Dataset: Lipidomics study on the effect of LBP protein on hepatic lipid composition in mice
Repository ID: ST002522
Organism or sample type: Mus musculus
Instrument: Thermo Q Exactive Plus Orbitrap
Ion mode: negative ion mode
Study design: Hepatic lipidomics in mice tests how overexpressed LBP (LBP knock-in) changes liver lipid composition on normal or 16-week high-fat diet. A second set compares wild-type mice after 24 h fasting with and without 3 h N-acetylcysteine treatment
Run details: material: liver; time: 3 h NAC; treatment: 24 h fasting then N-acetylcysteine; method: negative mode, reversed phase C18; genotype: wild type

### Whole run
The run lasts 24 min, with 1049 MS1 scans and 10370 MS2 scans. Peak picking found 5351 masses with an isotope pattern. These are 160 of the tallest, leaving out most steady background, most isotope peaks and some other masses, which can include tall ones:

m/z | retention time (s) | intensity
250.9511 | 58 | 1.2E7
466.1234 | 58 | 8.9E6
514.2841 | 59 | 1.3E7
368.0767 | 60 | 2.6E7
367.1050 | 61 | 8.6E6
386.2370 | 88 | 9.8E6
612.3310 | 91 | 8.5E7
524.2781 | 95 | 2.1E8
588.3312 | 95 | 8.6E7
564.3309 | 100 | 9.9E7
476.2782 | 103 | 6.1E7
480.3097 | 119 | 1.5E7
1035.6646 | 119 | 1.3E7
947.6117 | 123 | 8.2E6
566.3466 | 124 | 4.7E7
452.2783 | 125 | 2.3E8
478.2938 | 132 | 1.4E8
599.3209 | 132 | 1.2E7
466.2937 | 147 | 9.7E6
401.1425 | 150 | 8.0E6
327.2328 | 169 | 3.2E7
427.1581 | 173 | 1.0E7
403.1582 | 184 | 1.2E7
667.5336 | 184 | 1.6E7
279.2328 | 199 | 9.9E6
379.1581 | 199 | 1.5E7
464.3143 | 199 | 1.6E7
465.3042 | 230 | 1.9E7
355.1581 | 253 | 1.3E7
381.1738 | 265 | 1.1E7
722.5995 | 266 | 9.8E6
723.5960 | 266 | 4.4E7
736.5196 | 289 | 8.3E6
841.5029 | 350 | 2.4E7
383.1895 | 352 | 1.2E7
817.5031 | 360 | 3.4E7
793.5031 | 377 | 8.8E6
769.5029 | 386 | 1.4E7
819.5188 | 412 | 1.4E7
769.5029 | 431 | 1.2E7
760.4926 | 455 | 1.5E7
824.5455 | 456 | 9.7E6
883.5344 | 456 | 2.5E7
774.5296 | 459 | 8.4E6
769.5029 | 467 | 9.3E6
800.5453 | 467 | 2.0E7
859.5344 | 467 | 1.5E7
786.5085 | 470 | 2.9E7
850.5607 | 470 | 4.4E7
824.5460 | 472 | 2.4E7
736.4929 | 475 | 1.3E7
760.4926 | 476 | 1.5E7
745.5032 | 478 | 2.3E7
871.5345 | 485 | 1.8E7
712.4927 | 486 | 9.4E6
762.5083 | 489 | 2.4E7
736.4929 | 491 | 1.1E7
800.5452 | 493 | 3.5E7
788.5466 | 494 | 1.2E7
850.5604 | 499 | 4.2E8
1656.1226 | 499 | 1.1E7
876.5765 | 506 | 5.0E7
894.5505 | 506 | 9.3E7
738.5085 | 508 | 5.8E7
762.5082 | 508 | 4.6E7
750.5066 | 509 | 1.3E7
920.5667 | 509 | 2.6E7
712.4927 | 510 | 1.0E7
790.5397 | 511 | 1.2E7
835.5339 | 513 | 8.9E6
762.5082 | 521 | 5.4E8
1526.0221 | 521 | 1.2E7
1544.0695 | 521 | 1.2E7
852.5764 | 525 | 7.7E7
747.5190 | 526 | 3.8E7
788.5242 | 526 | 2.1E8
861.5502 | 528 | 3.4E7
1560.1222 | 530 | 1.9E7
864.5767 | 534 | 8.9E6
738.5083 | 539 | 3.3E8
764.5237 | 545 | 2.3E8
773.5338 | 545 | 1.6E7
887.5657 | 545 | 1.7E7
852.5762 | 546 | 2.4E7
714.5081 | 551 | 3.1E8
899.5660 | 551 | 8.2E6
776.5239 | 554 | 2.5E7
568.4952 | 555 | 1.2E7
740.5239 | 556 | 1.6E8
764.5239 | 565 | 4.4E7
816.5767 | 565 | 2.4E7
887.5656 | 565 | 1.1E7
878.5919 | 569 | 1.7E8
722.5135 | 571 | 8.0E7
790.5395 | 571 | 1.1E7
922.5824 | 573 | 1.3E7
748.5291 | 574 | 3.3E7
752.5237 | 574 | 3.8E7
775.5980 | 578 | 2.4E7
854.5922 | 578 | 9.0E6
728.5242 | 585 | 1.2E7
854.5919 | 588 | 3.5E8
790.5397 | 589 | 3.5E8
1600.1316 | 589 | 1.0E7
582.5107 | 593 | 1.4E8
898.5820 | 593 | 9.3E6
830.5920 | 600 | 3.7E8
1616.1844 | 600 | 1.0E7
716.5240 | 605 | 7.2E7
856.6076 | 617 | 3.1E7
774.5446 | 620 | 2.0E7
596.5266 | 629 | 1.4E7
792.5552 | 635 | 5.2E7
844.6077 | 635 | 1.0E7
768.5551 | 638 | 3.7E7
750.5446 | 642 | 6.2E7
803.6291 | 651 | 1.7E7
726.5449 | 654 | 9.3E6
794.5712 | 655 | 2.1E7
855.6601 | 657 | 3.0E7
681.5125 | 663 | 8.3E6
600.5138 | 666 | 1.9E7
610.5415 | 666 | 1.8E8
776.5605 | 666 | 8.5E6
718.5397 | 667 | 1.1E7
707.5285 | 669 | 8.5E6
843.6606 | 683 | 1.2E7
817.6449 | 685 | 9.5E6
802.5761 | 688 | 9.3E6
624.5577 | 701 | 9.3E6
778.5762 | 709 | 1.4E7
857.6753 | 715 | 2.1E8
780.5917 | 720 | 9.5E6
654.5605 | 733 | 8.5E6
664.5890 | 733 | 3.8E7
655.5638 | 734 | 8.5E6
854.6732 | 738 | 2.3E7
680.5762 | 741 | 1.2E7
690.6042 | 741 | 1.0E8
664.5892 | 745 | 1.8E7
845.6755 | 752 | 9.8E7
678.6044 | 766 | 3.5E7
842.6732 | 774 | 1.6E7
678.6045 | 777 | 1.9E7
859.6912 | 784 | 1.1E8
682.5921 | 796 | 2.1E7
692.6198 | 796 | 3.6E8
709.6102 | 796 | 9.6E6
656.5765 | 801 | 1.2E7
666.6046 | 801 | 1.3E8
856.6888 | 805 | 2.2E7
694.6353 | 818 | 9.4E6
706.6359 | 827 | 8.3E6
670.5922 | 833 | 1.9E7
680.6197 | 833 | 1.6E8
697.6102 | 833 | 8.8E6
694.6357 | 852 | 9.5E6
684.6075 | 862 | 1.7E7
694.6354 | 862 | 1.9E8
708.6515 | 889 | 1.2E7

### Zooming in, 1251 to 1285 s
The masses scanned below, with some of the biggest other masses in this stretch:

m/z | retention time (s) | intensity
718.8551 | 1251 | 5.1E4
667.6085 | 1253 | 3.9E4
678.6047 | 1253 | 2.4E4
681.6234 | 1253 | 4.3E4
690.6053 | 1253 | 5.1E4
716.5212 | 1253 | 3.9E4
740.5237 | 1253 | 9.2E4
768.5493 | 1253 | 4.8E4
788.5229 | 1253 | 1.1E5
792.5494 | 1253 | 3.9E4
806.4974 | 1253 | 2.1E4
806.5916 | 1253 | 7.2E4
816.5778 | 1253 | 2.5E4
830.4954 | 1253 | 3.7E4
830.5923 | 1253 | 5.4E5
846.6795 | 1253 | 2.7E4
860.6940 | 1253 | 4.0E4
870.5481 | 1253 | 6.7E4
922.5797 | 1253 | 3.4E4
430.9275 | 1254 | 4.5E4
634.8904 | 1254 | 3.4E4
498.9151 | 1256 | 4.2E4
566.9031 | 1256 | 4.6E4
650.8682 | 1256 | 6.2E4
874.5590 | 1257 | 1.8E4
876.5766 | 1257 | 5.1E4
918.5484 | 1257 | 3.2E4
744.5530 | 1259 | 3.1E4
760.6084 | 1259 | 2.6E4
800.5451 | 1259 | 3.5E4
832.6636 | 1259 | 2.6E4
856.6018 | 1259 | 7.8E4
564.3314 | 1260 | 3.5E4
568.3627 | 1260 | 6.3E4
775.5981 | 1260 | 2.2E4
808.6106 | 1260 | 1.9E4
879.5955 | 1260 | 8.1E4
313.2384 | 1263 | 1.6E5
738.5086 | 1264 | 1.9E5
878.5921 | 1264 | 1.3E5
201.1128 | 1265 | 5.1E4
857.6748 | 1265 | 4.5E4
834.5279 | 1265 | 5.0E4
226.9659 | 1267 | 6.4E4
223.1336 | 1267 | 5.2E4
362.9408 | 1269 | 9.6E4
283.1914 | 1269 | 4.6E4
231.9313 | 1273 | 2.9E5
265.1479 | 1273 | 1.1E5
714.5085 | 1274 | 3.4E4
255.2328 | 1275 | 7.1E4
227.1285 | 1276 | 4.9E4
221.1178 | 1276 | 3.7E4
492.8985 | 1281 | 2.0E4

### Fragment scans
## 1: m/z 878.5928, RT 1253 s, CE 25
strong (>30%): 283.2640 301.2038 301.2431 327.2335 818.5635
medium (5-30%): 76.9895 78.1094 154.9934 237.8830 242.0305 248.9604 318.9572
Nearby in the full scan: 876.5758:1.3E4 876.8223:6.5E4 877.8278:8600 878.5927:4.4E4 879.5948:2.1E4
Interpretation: [M+HCOO]- of PC 40:6, C48H84NO8P. A better scan would help confirm this. (p = 0.91).
Annotated peaks:
- 242.0305 = C9H8NO7-
- 283.2640 = C18H35O2-
- 301.2038 = C19H27NO2-•
- 327.2335 = C22H31O2-

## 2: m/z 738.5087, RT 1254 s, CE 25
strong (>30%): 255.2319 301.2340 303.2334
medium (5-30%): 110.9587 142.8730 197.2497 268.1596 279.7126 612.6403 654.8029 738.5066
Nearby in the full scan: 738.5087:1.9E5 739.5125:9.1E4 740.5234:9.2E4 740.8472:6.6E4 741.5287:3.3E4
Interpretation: Likely formula C41H74NO8P ([M-H]-, ion C41H73NO8P-). (p = 0.93). Class: Glycerophospholipids. A better scan would help confirm this.
Annotated peaks:
- 255.2319 = C16H31O2-
- 303.2334 = C20H31O2-
- 738.5066 = C41H73NO8P- precursor

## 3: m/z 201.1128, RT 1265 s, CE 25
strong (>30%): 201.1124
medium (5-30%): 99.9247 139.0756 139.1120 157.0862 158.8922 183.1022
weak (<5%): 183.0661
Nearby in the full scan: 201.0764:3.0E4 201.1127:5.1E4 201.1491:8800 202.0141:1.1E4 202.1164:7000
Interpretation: The ion is C10H17O4-. (p = 0.92). Class: Fatty Acyls.
Annotated peaks:
- 139.0756 = C8H11O2-
- 139.1120 = C9H15O-
- 157.0862 = C8H13O3-
- 183.1022 = C10H15O3-
- 201.1124 = C10H17O4- precursor

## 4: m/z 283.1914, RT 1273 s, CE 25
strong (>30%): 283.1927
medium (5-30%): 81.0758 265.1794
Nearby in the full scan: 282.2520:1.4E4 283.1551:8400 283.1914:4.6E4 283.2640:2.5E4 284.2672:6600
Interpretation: The ion is C16H27O4-. A better scan would help confirm this.

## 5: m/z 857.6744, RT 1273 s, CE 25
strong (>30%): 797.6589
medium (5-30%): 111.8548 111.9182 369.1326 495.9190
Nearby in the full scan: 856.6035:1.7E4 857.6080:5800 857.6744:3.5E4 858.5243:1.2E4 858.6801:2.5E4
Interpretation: The ion is C48H94N2O8P-. A better scan would help confirm this.

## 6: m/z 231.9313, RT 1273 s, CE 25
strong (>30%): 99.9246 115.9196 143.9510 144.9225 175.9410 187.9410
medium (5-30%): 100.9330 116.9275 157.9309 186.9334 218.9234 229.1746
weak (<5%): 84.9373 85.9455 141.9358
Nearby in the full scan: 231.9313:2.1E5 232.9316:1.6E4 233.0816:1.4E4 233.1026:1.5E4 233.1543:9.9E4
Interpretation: Reads as inorganic or metal-containing ion. (p = 0.80)

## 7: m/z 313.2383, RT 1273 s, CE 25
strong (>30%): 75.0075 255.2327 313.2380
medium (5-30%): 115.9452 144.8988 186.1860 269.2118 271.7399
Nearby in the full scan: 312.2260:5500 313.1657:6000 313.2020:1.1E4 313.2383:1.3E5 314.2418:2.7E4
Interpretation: Likely formula C18H34O4 ([M-H]-, ion C18H33O4-).

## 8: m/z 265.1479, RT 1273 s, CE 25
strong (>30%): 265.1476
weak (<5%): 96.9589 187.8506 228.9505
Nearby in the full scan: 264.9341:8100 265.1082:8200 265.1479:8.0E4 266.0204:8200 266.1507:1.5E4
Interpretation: The ion is C12H25O4S-. A better scan would help confirm this.

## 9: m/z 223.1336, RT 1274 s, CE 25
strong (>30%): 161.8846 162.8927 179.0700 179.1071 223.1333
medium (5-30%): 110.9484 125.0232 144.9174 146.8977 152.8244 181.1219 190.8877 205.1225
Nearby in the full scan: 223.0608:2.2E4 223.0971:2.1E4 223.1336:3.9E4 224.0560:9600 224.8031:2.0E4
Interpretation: Precursor loses C2H2O to 181.1219. No confident formula. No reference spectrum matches. The spectrum may be mixed.

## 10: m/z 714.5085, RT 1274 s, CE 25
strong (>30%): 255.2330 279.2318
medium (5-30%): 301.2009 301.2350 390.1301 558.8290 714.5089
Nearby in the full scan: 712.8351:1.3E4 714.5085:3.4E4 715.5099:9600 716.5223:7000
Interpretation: Likely formula C39H74NO8P ([M-H]-, ion C39H73NO8P-). (p = 0.95). Class: Glycerophospholipids.
Annotated peaks:
- 255.2330 = C16H31O2-
- 279.2318 = C18H31O2-
- 301.2009 = C16H29O5-
- 714.5089 = C39H73NO8P- precursor

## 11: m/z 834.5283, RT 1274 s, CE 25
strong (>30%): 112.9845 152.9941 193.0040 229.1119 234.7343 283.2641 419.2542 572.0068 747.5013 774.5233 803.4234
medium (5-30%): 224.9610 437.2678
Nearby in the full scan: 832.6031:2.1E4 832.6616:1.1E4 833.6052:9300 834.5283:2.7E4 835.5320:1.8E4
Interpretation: Best ion formula, uncertain: C46H77NO10P-.

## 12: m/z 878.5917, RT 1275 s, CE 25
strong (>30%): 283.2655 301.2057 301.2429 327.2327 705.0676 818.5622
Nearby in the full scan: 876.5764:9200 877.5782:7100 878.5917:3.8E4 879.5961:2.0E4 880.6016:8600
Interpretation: The ion is C49H85NO10P-. A better scan would help confirm this.

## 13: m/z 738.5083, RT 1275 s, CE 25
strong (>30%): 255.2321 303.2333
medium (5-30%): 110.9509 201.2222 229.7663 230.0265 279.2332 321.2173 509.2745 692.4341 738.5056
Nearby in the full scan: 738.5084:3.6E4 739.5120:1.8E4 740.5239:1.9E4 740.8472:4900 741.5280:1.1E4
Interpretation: Likely formula C41H74NO8P ([M-H]-, ion C41H73NO8P-). (p = 0.85). Class: Glycerophospholipids.
Annotated peaks:
- 201.2222 = C13H29O-
- 255.2321 = C16H31O2-
- 279.2332 = C18H31O2-
- 303.2333 = C20H31O2-
- 738.5056 = C41H73NO8P- precursor

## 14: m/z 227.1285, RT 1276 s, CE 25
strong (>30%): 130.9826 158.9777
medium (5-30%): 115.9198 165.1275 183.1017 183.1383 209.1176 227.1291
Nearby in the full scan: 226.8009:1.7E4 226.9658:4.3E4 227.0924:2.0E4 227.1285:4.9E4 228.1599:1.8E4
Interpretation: The ion is C12H19O4-. Some main peaks are unassigned, so the spectrum may be mixed. The spectrum may be mixed.

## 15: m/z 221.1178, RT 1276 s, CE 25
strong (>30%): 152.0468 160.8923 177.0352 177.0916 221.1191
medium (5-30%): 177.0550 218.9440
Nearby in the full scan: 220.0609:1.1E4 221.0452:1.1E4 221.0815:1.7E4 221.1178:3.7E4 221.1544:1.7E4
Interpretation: Best ion formula, uncertain: C13H17O3-. A better scan would help confirm this. The spectrum may be mixed.

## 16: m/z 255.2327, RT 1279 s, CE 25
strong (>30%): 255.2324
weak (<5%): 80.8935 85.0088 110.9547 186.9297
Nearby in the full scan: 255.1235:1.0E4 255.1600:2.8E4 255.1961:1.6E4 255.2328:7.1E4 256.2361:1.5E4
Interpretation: The ion is C16H31O2-. Possibly formed in the source.

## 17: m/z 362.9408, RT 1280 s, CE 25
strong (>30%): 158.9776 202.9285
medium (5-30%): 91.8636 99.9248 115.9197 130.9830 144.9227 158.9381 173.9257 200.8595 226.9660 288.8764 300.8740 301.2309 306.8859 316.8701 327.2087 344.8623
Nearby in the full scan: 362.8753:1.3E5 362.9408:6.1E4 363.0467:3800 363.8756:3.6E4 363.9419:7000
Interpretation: Reads as inorganic or metal-containing ion. (p = 0.80) The spectrum may be mixed.

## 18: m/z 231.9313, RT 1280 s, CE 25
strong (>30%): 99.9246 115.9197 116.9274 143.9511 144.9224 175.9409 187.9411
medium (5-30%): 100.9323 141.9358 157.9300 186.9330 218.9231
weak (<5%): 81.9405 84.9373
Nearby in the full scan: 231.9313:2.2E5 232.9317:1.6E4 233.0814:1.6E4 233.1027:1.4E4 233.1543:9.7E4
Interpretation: Reads as inorganic or metal-containing ion. (p = 0.80)

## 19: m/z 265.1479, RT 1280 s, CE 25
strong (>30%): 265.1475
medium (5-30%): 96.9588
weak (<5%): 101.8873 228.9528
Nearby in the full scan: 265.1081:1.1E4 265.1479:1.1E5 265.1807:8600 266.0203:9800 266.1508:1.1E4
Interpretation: Best ion formula, uncertain: C12H25O4S-.

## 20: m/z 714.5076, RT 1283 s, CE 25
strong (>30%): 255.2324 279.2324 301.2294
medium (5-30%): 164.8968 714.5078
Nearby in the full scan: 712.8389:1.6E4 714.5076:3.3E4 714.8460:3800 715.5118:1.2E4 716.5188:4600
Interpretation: Likely formula C39H74NO8P ([M-H]-, ion C39H73NO8P-). (p = 0.96). Class: Glycerophospholipids.
Annotated peaks:
- 255.2324 = C16H31O2-
- 279.2324 = C18H31O2-
- 714.5078 = C39H73NO8P- precursor

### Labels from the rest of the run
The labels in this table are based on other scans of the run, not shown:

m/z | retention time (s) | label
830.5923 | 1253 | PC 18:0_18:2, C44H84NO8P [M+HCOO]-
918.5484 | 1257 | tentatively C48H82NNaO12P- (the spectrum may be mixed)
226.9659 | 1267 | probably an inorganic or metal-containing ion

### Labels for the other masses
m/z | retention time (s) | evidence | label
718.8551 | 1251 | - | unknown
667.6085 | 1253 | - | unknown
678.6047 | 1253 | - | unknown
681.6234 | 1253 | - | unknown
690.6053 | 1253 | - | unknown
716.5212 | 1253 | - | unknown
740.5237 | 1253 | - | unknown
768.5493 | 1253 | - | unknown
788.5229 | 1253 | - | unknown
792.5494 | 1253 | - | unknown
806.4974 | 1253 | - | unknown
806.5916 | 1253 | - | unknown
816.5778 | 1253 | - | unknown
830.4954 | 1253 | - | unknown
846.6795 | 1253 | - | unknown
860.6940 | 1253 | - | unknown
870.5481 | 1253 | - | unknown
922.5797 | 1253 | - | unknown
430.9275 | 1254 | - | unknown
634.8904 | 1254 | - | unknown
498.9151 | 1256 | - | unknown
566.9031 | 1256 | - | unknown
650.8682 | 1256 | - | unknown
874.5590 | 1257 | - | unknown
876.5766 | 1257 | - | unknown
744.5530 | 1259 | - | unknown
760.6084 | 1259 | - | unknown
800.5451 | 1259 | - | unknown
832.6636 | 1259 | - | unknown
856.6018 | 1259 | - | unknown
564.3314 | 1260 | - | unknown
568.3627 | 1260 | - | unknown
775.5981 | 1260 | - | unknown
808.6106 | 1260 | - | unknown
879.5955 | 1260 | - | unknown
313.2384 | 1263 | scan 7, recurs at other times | probably C18H34O4 [M-H]- (perhaps background, or a peak's tail)
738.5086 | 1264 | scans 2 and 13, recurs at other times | probably C41H74NO8P [M-H]- (perhaps background, or a peak's tail)
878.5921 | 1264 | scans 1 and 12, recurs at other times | likely PC 40:6, C48H84NO8P [M+HCOO]- (perhaps background, or a peak's tail)
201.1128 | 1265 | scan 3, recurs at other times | C10H17O4- (perhaps background, or a peak's tail)
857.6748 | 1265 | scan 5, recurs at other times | probably C48H94N2O8P- (perhaps background, or a peak's tail)
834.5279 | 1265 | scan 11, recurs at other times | tentatively C46H77NO10P- (perhaps background, or a peak's tail)
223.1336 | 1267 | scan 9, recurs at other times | unknown (perhaps background, or a peak's tail)
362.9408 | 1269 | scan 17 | probably an inorganic or metal-containing ion
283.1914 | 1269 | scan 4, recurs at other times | probably C16H27O4- (perhaps background, or a peak's tail)
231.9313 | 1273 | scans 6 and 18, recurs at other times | probably an inorganic or metal-containing ion (perhaps background, or a peak's tail)
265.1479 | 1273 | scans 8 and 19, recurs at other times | probably C12H25O4S- (perhaps background, or a peak's tail)
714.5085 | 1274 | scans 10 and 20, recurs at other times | probably C39H74NO8P [M-H]- (perhaps background, or a peak's tail)
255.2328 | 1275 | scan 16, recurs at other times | probably C16H31O2- (perhaps background, or a peak's tail)
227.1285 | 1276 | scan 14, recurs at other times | probably C12H19O4- (the spectrum may be mixed) (perhaps background, or a peak's tail)
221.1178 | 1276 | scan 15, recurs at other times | tentatively C13H17O3- (the spectrum may be mixed) (perhaps background, or a peak's tail)
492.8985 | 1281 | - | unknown